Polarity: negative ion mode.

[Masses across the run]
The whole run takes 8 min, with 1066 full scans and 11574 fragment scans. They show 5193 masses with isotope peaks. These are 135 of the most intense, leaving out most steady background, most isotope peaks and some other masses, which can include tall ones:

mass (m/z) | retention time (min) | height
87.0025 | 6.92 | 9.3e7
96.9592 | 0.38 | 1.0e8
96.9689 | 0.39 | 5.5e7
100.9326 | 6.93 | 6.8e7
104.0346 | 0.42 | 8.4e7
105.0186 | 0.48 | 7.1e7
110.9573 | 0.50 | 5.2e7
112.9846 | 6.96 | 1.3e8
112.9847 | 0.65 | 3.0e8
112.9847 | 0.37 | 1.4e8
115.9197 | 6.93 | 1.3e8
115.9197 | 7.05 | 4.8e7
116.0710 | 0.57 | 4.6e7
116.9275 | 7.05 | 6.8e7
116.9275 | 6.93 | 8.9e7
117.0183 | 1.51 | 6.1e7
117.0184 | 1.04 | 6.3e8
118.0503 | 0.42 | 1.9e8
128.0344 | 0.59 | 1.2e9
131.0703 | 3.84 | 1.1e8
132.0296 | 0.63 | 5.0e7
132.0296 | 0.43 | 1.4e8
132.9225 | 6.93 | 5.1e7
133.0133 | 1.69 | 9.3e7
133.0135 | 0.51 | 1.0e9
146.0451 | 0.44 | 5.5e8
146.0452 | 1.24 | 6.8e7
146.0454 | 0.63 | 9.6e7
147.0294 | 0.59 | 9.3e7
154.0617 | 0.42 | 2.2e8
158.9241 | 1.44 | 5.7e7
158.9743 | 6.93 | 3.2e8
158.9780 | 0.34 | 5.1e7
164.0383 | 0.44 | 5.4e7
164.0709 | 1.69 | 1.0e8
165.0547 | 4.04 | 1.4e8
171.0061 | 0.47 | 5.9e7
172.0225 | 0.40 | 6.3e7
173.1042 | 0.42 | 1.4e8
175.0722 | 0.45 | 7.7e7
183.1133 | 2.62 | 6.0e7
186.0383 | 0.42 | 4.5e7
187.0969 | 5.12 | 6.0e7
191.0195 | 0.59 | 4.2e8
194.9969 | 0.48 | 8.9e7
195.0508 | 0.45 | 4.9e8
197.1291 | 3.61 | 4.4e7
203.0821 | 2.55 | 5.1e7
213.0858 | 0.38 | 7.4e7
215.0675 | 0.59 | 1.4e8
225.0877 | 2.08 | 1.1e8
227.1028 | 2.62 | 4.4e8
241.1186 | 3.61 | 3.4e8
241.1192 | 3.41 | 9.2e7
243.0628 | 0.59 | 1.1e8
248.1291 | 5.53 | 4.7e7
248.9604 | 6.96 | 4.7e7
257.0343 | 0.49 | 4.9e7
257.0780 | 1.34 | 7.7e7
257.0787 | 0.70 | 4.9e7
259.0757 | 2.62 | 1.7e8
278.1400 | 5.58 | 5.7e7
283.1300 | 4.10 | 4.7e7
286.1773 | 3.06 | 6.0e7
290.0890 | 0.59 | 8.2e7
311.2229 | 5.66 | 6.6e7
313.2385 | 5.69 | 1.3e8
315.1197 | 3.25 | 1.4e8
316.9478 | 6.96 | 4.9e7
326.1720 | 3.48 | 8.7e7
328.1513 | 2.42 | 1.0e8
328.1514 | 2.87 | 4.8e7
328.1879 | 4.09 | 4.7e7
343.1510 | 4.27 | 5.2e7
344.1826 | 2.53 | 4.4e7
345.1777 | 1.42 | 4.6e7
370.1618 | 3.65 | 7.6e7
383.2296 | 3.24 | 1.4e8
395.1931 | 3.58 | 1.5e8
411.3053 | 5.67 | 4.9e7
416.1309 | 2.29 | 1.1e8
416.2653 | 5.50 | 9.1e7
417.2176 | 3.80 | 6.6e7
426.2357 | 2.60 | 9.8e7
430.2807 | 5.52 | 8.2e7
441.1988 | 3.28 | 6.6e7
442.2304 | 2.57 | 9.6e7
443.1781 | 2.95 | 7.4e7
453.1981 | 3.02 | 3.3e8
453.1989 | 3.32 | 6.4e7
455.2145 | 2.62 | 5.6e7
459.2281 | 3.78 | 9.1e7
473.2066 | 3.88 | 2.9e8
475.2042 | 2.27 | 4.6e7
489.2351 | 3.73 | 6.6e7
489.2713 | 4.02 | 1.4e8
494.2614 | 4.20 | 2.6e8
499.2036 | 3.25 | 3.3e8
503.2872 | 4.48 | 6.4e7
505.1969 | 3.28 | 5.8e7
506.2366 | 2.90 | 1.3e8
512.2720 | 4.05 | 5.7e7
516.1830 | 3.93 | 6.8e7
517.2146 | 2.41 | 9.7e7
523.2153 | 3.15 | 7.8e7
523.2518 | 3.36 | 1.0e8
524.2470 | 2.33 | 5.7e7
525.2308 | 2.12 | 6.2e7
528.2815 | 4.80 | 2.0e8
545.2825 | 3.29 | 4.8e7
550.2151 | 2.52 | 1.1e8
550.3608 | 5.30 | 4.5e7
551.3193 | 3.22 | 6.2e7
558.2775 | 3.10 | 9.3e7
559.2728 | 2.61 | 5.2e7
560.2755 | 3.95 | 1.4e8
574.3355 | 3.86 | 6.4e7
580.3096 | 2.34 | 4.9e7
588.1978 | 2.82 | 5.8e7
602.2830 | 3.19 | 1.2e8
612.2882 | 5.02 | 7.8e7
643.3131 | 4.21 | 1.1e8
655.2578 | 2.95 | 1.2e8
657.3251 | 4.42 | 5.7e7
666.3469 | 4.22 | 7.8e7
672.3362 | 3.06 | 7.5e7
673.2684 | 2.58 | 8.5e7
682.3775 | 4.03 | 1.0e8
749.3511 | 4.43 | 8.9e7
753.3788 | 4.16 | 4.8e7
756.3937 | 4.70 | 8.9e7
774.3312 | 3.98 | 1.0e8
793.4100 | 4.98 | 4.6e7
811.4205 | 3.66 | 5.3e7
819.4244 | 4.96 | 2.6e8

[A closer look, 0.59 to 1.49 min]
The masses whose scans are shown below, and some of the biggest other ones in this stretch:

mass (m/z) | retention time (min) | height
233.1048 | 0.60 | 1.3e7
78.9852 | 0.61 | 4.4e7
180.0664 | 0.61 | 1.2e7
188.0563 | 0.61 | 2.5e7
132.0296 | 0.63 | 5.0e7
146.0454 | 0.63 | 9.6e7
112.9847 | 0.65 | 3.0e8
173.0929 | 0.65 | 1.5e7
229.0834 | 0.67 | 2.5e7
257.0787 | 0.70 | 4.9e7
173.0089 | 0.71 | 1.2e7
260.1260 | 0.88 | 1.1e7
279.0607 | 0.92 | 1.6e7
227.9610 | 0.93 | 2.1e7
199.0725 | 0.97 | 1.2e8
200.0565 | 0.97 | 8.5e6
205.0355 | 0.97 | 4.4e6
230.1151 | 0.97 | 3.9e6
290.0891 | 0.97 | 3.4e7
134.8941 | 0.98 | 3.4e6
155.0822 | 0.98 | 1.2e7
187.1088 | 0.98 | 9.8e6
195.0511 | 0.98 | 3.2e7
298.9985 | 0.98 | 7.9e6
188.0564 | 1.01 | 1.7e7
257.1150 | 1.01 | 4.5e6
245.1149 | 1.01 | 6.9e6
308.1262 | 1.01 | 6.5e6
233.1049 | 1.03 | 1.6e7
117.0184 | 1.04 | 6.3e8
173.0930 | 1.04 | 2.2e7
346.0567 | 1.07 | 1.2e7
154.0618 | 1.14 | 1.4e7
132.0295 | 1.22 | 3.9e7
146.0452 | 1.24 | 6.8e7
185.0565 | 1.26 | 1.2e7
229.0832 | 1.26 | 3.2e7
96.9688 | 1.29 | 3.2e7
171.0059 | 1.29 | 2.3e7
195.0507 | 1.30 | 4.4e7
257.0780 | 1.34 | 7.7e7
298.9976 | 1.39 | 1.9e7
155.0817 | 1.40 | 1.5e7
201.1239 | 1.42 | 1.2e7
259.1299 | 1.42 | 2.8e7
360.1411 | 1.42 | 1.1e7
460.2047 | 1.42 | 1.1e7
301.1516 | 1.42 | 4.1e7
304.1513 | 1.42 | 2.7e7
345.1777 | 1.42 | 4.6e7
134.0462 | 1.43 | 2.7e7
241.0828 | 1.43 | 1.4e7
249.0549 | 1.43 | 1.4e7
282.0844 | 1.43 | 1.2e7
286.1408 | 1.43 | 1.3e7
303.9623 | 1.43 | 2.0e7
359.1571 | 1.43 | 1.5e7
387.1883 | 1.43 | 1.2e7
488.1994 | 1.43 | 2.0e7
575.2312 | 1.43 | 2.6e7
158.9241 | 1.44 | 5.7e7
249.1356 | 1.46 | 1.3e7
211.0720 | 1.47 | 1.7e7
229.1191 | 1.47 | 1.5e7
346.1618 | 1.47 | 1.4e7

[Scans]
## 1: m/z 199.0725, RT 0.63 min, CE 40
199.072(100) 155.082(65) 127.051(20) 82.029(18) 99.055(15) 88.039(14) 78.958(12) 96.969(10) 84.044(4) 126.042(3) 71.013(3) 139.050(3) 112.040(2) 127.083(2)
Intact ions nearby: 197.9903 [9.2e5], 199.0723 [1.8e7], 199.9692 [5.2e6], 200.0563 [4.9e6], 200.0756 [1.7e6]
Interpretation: The ion is C8H11N2O4-. May be an in-source fragment. Estimated probability 1.00.
Assigned peaks: m/z 199.072 C8H11N2O4- precursor; m/z 155.082 C7H11N2O2-; m/z 139.050 C6H7N2O2-; m/z 127.051 C5H7N2O2-; m/z 99.055 C4H7N2O-; m/z 88.039 C3H6NO2-; m/z 84.044 C4H6NO-; m/z 82.029 C4H4NO-; m/z 71.013 C3H3O2-

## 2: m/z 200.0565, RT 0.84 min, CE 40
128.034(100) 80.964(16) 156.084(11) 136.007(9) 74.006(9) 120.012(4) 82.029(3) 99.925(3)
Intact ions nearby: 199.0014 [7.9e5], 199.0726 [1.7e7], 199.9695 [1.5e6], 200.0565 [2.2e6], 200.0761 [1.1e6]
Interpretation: Fragments with one fitting formula: 128.034 C5H6NO3-. Tentative formulas, best first: C8H10NO5-, score 0.66. The first would be C8H11NO5 as [M-H]-. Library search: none. The spectrum may be mixed.

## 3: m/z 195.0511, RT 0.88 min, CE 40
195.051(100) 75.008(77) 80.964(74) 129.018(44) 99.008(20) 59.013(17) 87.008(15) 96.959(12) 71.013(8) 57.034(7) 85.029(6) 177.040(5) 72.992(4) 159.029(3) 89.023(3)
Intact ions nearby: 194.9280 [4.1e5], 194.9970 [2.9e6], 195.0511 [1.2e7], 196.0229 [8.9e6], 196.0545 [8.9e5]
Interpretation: Fragments with one fitting formula: 87.008 C3H3O3-, 85.029 C4H5O2-, 75.008 C2H3O3-, 72.992 C2HO3-, 71.013 C3H3O2-, 59.013 C2H3O2-, 57.034 C3H5O-. Formula: undetermined. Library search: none.

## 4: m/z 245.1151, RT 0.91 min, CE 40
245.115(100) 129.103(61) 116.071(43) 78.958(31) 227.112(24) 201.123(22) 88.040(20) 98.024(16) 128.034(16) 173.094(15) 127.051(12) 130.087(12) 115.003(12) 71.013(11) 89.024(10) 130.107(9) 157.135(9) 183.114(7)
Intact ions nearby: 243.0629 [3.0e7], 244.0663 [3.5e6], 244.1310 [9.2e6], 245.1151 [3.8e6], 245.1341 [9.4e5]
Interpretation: Neutral losses: CO2 to 201.123, C5H7NO3 to 116.071. Fragments with one fitting formula: 130.087 C6H12NO2-, 128.034 C5H6NO3-, 116.071 C5H10NO2-, 115.003 C4H3O4-, 98.024 C4H4NO2-, 89.024 C3H5O3-, 88.040 C3H6NO2-, 71.013 C3H3O2-. Often a marker: 89.024 (lactate); isomers are possible. Formula: undetermined. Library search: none.

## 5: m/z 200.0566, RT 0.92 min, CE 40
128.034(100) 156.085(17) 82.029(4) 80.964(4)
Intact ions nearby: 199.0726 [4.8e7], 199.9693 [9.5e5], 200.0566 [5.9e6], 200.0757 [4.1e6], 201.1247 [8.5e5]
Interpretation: Likely formula C8H11NO5 ([M-H]-, ion C8H10NO5-). Estimated probability 0.77. Likely class: Carboxylic acids and derivatives. The spectrum may be mixed.
Assigned peaks: m/z 128.034 C5H6NO3-; m/z 82.029 C4H4NO-
Ranked candidates for C8H11NO5 [M-H]-: 1-(2-carboxyethyl)-5-oxopyrrolidine-2-carboxylic acid, O=C(O)CCN1C(=O)CCC1C(=O)O (44%); 1-(1-carboxyethyl)-5-oxopyrrolidine-2-carboxylic acid, CC(C(=O)O)N1C(=O)CCC1C(=O)O (7%); something else (49%)

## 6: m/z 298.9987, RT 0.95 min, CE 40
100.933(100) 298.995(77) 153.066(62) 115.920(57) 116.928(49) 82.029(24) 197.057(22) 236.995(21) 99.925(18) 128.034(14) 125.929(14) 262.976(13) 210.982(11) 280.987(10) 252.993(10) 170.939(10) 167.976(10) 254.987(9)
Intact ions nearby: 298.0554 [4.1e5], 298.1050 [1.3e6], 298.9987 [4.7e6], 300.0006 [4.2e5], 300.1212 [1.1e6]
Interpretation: Neutral losses: H2O to 280.987, 2 H2O to 262.976. Fragments with one fitting formula: 82.029 C4H4NO-. Formula: undetermined. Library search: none.

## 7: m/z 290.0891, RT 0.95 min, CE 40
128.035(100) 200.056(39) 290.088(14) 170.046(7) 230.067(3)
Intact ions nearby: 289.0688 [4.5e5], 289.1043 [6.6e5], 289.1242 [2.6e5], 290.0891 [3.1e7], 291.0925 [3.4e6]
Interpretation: Likely formula C11H17NO8 ([M-H]-, ion C11H16NO8-). Estimated probability 0.99.
Assigned peaks: m/z 290.088 C11H16NO8- precursor; m/z 200.056 C8H10NO5-; m/z 170.046 C7H8NO4-; m/z 128.035 C5H6NO3-

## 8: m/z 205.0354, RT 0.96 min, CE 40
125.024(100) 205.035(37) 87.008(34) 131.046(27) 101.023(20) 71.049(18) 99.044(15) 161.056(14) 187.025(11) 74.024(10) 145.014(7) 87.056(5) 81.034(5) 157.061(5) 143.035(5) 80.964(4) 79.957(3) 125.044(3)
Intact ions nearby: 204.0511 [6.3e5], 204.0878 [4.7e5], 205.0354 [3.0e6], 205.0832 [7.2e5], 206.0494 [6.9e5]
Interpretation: Level 3: C7H10O7 | [M-H]- | 2-methylcitrate or isomer | CC(C(=O)O)C(O)(CC(=O)O)C(=O)O.
Assigned peaks: m/z 205.035 C7H9O7- precursor; m/z 125.024 C6H5O3-; m/z 101.023 C4H5O3-; m/z 99.044 C5H7O2-; m/z 87.008 C3H3O3-; m/z 81.034 C5H5O-; m/z 71.049 C4H7O-

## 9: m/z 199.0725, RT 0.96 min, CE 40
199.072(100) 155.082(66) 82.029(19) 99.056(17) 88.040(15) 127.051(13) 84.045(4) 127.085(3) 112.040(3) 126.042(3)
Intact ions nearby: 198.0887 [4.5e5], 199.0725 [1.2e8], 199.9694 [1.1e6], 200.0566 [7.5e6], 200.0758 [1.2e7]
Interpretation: The ion is C8H11N2O4-. May be an in-source fragment. Estimated probability 1.00.
Assigned peaks: m/z 199.072 C8H11N2O4- precursor; m/z 155.082 C7H11N2O2-; m/z 127.051 C5H7N2O2-; m/z 112.040 C5H6NO2-; m/z 99.056 C4H7N2O-; m/z 88.040 C3H6NO2-; m/z 84.045 C4H6NO-; m/z 82.029 C4H4NO-

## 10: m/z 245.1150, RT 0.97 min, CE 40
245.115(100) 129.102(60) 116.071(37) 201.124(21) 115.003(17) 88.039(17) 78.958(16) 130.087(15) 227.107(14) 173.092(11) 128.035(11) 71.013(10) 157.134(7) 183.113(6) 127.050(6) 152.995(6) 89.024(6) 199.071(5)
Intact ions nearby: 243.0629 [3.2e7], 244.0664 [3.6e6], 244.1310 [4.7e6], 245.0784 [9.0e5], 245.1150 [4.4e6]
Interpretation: Neutral losses: CO2 to 201.124, C5H7NO3 to 116.071. Tentative formulas, best first: C10H17N2O5-, score 0.87. The first would be C10H18N2O5 as [M-H]-. Under C10H17N2O5-: assigned product ions: 201.124 C9H17N2O3-, 199.071 C8H11N2O4-, 183.113 C9H15N2O2-, 173.092 C7H13N2O3-, 157.134 C8H17N2O-, 130.087 C6H12NO2-, 129.102 C6H13N2O-, 128.035 C5H6NO3-, 127.050 C5H7N2O2-, 116.071 C5H10NO2-, 115.003 C4H3O4-, 89.024 C3H5O3-, 88.039 C3H6NO2-, 71.013 C3H3O2-. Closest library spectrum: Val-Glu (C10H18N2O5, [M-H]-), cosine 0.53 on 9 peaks; too weak to name it.

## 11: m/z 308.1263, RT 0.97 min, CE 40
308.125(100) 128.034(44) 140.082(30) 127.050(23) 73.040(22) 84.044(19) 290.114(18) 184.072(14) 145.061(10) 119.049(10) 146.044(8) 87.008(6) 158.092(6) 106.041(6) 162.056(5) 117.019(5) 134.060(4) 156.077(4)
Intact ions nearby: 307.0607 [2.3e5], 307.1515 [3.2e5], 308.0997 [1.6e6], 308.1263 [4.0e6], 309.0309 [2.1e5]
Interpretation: Tentatively tyrosylglutamine, NC(=O)CCC(NC(=O)C(N)Cc1ccc(O)cc1)C(=O)O or a related isomer (C14H19N3O5, [M-H]-). Estimated probability 0.64. Likely class: Carboxylic acids and derivatives.
Assigned peaks: m/z 308.125 C14H18N3O5- precursor; m/z 290.114 C14H16N3O4-; m/z 162.056 C9H8NO2-; m/z 158.092 C6H12N3O2-; m/z 156.077 C6H10N3O2-; m/z 146.044 C5H8NO4-; m/z 145.061 C5H9N2O3-; m/z 140.082 C6H10N3O-; m/z 134.060 C8H8NO-; m/z 128.034 C5H6NO3-; m/z 127.050 C5H7N2O2-; m/z 119.049 C8H7O-; m/z 117.019 C4H5O4-; m/z 87.008 C3H3O3-; m/z 84.044 C4H6NO-; m/z 73.040 C2H5N2O-

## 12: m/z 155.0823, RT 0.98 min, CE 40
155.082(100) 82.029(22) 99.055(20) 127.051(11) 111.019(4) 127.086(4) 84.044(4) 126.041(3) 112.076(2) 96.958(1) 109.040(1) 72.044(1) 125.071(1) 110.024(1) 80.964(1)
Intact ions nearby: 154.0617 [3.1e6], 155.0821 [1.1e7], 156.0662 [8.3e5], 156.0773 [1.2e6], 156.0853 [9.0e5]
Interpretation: This mass peaks at the same time as that of scan 1, whose fragments include this mass, so it may be a piece formed before the scan. Going by this scan only: The ion is C7H11N2O2-. May be an in-source fragment. Estimated probability 1.00.
Assigned peaks: m/z 155.082 C7H11N2O2- precursor; m/z 127.086 C6H11N2O-; m/z 127.051 C5H7N2O2-; m/z 125.071 C6H9N2O-; m/z 112.076 C6H10NO-; m/z 111.019 C4H3N2O2-; m/z 110.024 C5H4NO2-; m/z 109.040 C5H5N2O-; m/z 99.055 C4H7N2O-; m/z 84.044 C4H6NO-; m/z 82.029 C4H4NO-; m/z 72.044 C3H6NO-

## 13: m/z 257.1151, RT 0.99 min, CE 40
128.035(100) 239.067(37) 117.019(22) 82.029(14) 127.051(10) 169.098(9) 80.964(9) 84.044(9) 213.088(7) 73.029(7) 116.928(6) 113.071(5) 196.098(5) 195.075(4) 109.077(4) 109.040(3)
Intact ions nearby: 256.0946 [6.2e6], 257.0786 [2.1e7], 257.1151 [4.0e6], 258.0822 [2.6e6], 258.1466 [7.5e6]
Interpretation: Fragments with one fitting formula: 128.035 C5H6NO3-, 113.071 C5H9N2O-, 84.044 C4H6NO-, 82.029 C4H4NO-, 73.029 C3H5O2-. Formula: undetermined. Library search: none. The spectrum may be mixed.

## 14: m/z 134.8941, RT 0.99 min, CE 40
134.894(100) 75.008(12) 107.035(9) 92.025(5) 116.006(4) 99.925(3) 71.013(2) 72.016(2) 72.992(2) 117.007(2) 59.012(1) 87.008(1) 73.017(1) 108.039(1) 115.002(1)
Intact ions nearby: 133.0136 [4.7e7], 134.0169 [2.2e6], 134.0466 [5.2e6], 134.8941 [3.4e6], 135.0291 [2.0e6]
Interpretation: Formula: undetermined. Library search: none.

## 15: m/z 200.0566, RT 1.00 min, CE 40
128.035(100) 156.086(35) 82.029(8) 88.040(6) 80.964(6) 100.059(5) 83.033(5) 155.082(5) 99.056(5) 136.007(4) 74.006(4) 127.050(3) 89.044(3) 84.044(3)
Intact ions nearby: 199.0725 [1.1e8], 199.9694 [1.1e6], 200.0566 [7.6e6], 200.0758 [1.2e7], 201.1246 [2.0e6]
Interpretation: Comes out with scan 7, whose fragments include this mass, so it may be a piece broken off in the ion source. Without that clue: Fragments with one fitting formula: 128.035 C5H6NO3-, 88.040 C3H6NO2-, 82.029 C4H4NO-. Formula: undetermined. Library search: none. The spectrum may be mixed.

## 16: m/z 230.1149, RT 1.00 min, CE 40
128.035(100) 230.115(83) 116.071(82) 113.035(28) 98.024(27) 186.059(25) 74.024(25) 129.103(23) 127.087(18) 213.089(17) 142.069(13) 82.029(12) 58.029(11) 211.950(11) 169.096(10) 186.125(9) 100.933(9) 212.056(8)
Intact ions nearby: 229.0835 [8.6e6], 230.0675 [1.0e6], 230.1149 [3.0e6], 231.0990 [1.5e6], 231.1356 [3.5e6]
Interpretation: Fragments with one fitting formula: 128.035 C5H6NO3-, 116.071 C5H10NO2-, 98.024 C4H4NO2-, 82.029 C4H4NO-, 74.024 C2H4NO2-, 58.029 C2H4NO-. Often a marker: 74.024 (glycinate); isomers are possible. Formula: undetermined. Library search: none.

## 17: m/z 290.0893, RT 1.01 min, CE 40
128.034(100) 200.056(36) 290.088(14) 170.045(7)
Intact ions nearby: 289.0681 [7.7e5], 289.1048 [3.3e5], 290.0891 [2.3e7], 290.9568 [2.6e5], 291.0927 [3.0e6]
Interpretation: Likely formula C11H17NO8 ([M-H]-, ion C11H16NO8-). Estimated probability 0.99.
Assigned peaks: m/z 290.088 C11H16NO8- precursor; m/z 200.056 C8H10NO5-; m/z 170.045 C7H8NO4-; m/z 128.034 C5H6NO3-

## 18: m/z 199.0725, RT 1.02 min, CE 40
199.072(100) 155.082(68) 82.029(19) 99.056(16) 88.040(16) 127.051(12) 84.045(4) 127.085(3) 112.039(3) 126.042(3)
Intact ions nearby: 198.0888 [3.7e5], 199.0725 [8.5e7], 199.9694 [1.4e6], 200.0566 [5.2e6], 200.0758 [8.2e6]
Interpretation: The ion is C8H11N2O4-. Estimated probability 1.00.
Assigned peaks: m/z 199.072 C8H11N2O4- precursor; m/z 155.082 C7H11N2O2-; m/z 127.085 C6H11N2O-; m/z 127.051 C5H7N2O2-; m/z 99.056 C4H7N2O-; m/z 88.040 C3H6NO2-; m/z 84.045 C4H6NO-; m/z 82.029 C4H4NO-

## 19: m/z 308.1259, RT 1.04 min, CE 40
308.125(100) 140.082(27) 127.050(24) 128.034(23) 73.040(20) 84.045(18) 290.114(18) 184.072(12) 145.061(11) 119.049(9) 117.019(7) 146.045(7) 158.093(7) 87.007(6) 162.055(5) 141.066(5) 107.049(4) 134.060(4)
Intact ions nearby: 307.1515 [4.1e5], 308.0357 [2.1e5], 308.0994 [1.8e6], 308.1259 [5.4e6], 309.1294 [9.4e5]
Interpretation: Tentatively tyrosylglutamine, NC(=O)CCC(NC(=O)C(N)Cc1ccc(O)cc1)C(=O)O or a related isomer (C14H19N3O5, [M-H]-). Estimated probability 0.64.
Assigned peaks: m/z 308.125 C14H18N3O5- precursor; m/z 290.114 C14H16N3O4-; m/z 162.055 C9H8NO2-; m/z 146.045 C5H8NO4-; m/z 145.061 C5H9N2O3-; m/z 141.066 C6H9N2O2-; m/z 140.082 C6H10N3O-; m/z 134.060 C8H8NO-; m/z 128.034 C5H6NO3-; m/z 127.050 C5H7N2O2-; m/z 119.049 C8H7O-; m/z 117.019 C4H5O4-; m/z 107.049 C7H7O-; m/z 87.007 C3H3O3-; m/z 84.045 C4H6NO-; m/z 73.040 C2H5N2O-

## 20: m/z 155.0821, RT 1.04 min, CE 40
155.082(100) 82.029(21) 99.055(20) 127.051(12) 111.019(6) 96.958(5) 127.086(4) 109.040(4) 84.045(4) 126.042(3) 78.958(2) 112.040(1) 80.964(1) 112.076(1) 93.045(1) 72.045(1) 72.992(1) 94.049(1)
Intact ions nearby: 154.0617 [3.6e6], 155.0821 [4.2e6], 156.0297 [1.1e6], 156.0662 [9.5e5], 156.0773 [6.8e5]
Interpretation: This mass peaks at the same time as that of scan 1, whose fragments include this mass, so it may be a piece broken off in the ion source. From this scan alone: The ion is C7H11N2O2-. Estimated probability 1.00. Likely class: Carboxylic acids and derivatives. May be an in-source fragment.
Assigned peaks: m/z 155.082 C7H11N2O2- precursor; m/z 127.086 C6H11N2O-; m/z 127.051 C5H7N2O2-; m/z 112.076 C6H10NO-; m/z 112.040 C5H6NO2-; m/z 111.019 C4H3N2O2-; m/z 109.040 C5H5N2O-; m/z 99.055 C4H7N2O-; m/z 93.045 C5H5N2-; m/z 84.045 C4H6NO-; m/z 82.029 C4H4NO-; m/z 72.045 C3H6NO-

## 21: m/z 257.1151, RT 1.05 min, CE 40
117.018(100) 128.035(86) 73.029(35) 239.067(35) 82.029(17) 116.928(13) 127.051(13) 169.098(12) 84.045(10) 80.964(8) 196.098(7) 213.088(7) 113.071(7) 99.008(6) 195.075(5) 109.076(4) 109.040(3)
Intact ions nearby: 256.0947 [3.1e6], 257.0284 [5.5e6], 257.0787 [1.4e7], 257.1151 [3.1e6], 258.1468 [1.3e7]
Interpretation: Fragments with one fitting formula: 128.035 C5H6NO3-, 113.071 C5H9N2O-, 99.008 C4H3O3-, 84.045 C4H6NO-, 82.029 C4H4NO-, 73.029 C3H5O2-. Tentative formulas, best first: C11H17N2O5-, score 0.14. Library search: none. The spectrum may be mixed.

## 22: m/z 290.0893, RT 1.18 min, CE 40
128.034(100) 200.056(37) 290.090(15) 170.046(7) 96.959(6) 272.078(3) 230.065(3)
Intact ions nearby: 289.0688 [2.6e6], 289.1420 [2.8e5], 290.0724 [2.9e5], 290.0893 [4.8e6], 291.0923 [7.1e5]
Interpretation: Likely formula C11H17NO8 ([M-H]-, ion C11H16NO8-). Estimated probability 0.99.
Assigned peaks: m/z 200.056 C8H10NO5-; m/z 128.034 C5H6NO3-

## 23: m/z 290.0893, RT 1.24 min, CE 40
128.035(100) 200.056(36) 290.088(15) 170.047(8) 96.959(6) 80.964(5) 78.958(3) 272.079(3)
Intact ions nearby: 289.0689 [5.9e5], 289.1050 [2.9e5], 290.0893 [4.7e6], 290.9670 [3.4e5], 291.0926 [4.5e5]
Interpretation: Likely formula C11H17NO8 ([M-H]-, ion C11H16NO8-). Estimated probability 0.98.
Assigned peaks: m/z 290.088 C11H16NO8- precursor; m/z 200.056 C8H10NO5-; m/z 128.035 C5H6NO3-

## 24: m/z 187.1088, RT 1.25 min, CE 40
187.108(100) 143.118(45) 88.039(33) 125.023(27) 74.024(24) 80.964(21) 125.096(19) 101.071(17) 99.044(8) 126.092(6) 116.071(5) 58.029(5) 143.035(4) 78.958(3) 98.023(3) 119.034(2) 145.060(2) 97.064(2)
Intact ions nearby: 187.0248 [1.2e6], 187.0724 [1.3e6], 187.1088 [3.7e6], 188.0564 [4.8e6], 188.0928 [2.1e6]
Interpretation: Likely formula C8H16N2O3 ([M-H]-, ion C8H15N2O3-). A better scan would help confirm this. Estimated probability 0.92.
Assigned peaks: m/z 187.108 C8H15N2O3- precursor; m/z 145.060 C5H9N2O3-; m/z 143.118 C7H15N2O-; m/z 126.092 C7H12NO-; m/z 116.071 C5H10NO2-; m/z 101.071 C4H9N2O-; m/z 99.044 C5H7O2-; m/z 98.023 C4H4NO2-; m/z 97.064 C6H9O-; m/z 88.039 C3H6NO2-; m/z 74.024 C2H4NO2-; m/z 58.029 C2H4NO-

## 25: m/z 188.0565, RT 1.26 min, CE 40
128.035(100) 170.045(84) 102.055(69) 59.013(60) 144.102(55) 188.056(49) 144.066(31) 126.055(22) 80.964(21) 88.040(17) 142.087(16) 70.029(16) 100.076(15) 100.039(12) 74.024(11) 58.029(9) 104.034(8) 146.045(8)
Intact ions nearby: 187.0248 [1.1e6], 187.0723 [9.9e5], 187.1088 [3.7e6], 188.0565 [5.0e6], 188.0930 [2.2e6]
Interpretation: C7H11NO5, [M-H]-: N-acetyl-dl-glutamic acid or an isomer (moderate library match). CC(O)=NC(CCC(=O)O)C(=O)O.
Assigned peaks: m/z 188.056 C7H10NO5- precursor; m/z 170.045 C7H8NO4-; m/z 146.045 C5H8NO4-; m/z 144.066 C6H10NO3-; m/z 128.035 C5H6NO3-; m/z 126.055 C6H8NO2-; m/z 102.055 C4H8NO2-; m/z 100.076 C5H10NO-; m/z 100.039 C4H6NO2-; m/z 74.024 C2H4NO2-; m/z 59.013 C2H3O2-; m/z 58.029 C2H4NO-

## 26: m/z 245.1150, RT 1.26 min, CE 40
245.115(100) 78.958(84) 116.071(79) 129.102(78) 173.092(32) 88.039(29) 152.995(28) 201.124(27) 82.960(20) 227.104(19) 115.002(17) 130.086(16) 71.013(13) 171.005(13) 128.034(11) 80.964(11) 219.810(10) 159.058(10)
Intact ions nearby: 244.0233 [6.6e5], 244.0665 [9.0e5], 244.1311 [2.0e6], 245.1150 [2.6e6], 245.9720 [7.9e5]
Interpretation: Neutral losses: H2O to 227.104, CO2 to 201.124, C5H7NO3 to 116.071. Fragments with one fitting formula: 116.071 C5H10NO2-, 115.002 C4H3O4-, 88.039 C3H6NO2-, 71.013 C3H3O2-. Formula: undetermined. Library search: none.

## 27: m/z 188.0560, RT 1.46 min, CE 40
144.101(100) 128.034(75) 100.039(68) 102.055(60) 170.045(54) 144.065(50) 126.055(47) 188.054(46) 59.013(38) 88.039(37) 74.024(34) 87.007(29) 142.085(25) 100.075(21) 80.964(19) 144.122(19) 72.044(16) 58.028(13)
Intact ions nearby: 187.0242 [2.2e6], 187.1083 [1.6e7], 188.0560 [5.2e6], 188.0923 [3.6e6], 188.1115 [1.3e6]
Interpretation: The ion is C7H10NO5-. A better scan would help confirm this. Estimated probability 0.98.
Assigned peaks: m/z 188.054 C7H10NO5- precursor; m/z 170.045 C7H8NO4-; m/z 144.065 C6H10NO3-; m/z 128.034 C5H6NO3-; m/z 126.055 C6H8NO2-; m/z 102.055 C4H8NO2-; m/z 100.075 C5H10NO-; m/z 100.039 C4H6NO2-; m/z 88.039 C3H6NO2-; m/z 87.007 C3H3O3-; m/z 74.024 C2H4NO2-; m/z 72.044 C3H6NO-; m/z 59.013 C2H3O2-; m/z 58.028 C2H4NO-

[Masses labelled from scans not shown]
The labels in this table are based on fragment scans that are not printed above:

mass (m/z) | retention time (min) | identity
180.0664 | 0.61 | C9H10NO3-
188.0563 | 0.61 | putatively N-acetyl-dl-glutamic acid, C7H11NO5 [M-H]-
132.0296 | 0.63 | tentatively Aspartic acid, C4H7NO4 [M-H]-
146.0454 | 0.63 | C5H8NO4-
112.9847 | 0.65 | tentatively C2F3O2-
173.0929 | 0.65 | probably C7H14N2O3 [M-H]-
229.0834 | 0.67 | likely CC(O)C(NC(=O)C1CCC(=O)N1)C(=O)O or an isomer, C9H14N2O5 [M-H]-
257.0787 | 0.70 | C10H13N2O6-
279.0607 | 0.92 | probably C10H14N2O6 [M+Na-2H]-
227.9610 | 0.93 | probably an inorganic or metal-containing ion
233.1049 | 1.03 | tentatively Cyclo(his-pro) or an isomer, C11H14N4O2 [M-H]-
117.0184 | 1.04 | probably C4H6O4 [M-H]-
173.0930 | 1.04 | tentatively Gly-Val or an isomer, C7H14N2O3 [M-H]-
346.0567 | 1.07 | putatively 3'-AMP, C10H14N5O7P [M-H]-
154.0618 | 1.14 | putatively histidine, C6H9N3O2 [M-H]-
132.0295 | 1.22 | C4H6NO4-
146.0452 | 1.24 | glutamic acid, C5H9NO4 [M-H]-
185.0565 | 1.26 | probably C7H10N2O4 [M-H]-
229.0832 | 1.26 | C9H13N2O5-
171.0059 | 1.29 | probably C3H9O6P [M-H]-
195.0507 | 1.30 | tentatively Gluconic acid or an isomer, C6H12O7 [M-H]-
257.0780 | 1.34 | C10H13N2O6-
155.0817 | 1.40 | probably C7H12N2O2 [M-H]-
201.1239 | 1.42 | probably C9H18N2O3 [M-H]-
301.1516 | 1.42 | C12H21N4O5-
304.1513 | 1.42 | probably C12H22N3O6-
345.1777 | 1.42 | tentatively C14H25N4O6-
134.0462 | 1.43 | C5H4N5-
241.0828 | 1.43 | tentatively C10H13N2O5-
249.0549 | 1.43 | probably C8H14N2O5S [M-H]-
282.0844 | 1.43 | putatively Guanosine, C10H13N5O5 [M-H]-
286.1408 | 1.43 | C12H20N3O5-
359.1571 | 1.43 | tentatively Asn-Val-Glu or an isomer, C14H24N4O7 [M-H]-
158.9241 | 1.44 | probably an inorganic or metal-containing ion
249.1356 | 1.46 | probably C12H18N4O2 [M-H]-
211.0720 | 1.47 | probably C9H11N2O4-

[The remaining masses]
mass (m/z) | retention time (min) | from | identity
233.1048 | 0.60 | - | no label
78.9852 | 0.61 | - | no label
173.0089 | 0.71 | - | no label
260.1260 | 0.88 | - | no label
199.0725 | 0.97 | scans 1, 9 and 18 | C8H11N2O4-
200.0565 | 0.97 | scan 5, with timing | C8H10NO5-, probably an in-source fragment of the molecule that gives 290.0891 (C11H17NO8)
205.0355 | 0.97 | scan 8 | tentatively 2-methylcitrate or an isomer, C7H10O7 [M-H]-
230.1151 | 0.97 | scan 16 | no label
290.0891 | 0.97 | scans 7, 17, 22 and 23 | probably C11H17NO8 [M-H]-
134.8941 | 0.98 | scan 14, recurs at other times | no label (perhaps background, or a peak's tail)
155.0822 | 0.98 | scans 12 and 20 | C7H11N2O2-
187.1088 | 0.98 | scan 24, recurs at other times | probably C8H16N2O3 [M-H]- (perhaps background, or a peak's tail)
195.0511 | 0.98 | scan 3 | no label
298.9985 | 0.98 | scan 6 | no label
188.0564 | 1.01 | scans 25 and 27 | tentatively N-acetyl-dl-glutamic acid or an isomer, C7H11NO5 [M-H]-
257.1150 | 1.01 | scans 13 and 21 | no label
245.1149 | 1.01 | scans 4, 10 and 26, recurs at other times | no label (perhaps background, or a peak's tail)
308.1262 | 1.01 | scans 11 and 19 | tentatively tyrosylglutamine or an isomer, C14H19N3O5 [M-H]-
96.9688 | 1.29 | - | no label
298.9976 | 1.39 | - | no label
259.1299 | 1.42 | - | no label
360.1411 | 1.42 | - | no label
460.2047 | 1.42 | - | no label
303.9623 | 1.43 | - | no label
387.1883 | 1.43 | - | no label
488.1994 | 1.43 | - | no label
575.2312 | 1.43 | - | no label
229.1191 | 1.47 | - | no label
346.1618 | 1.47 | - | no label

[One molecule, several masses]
- At 0.97 min, 2 masses probably come from one molecule, C11H17NO8: 290.0891 [M-H]- and 200.0565 fragment.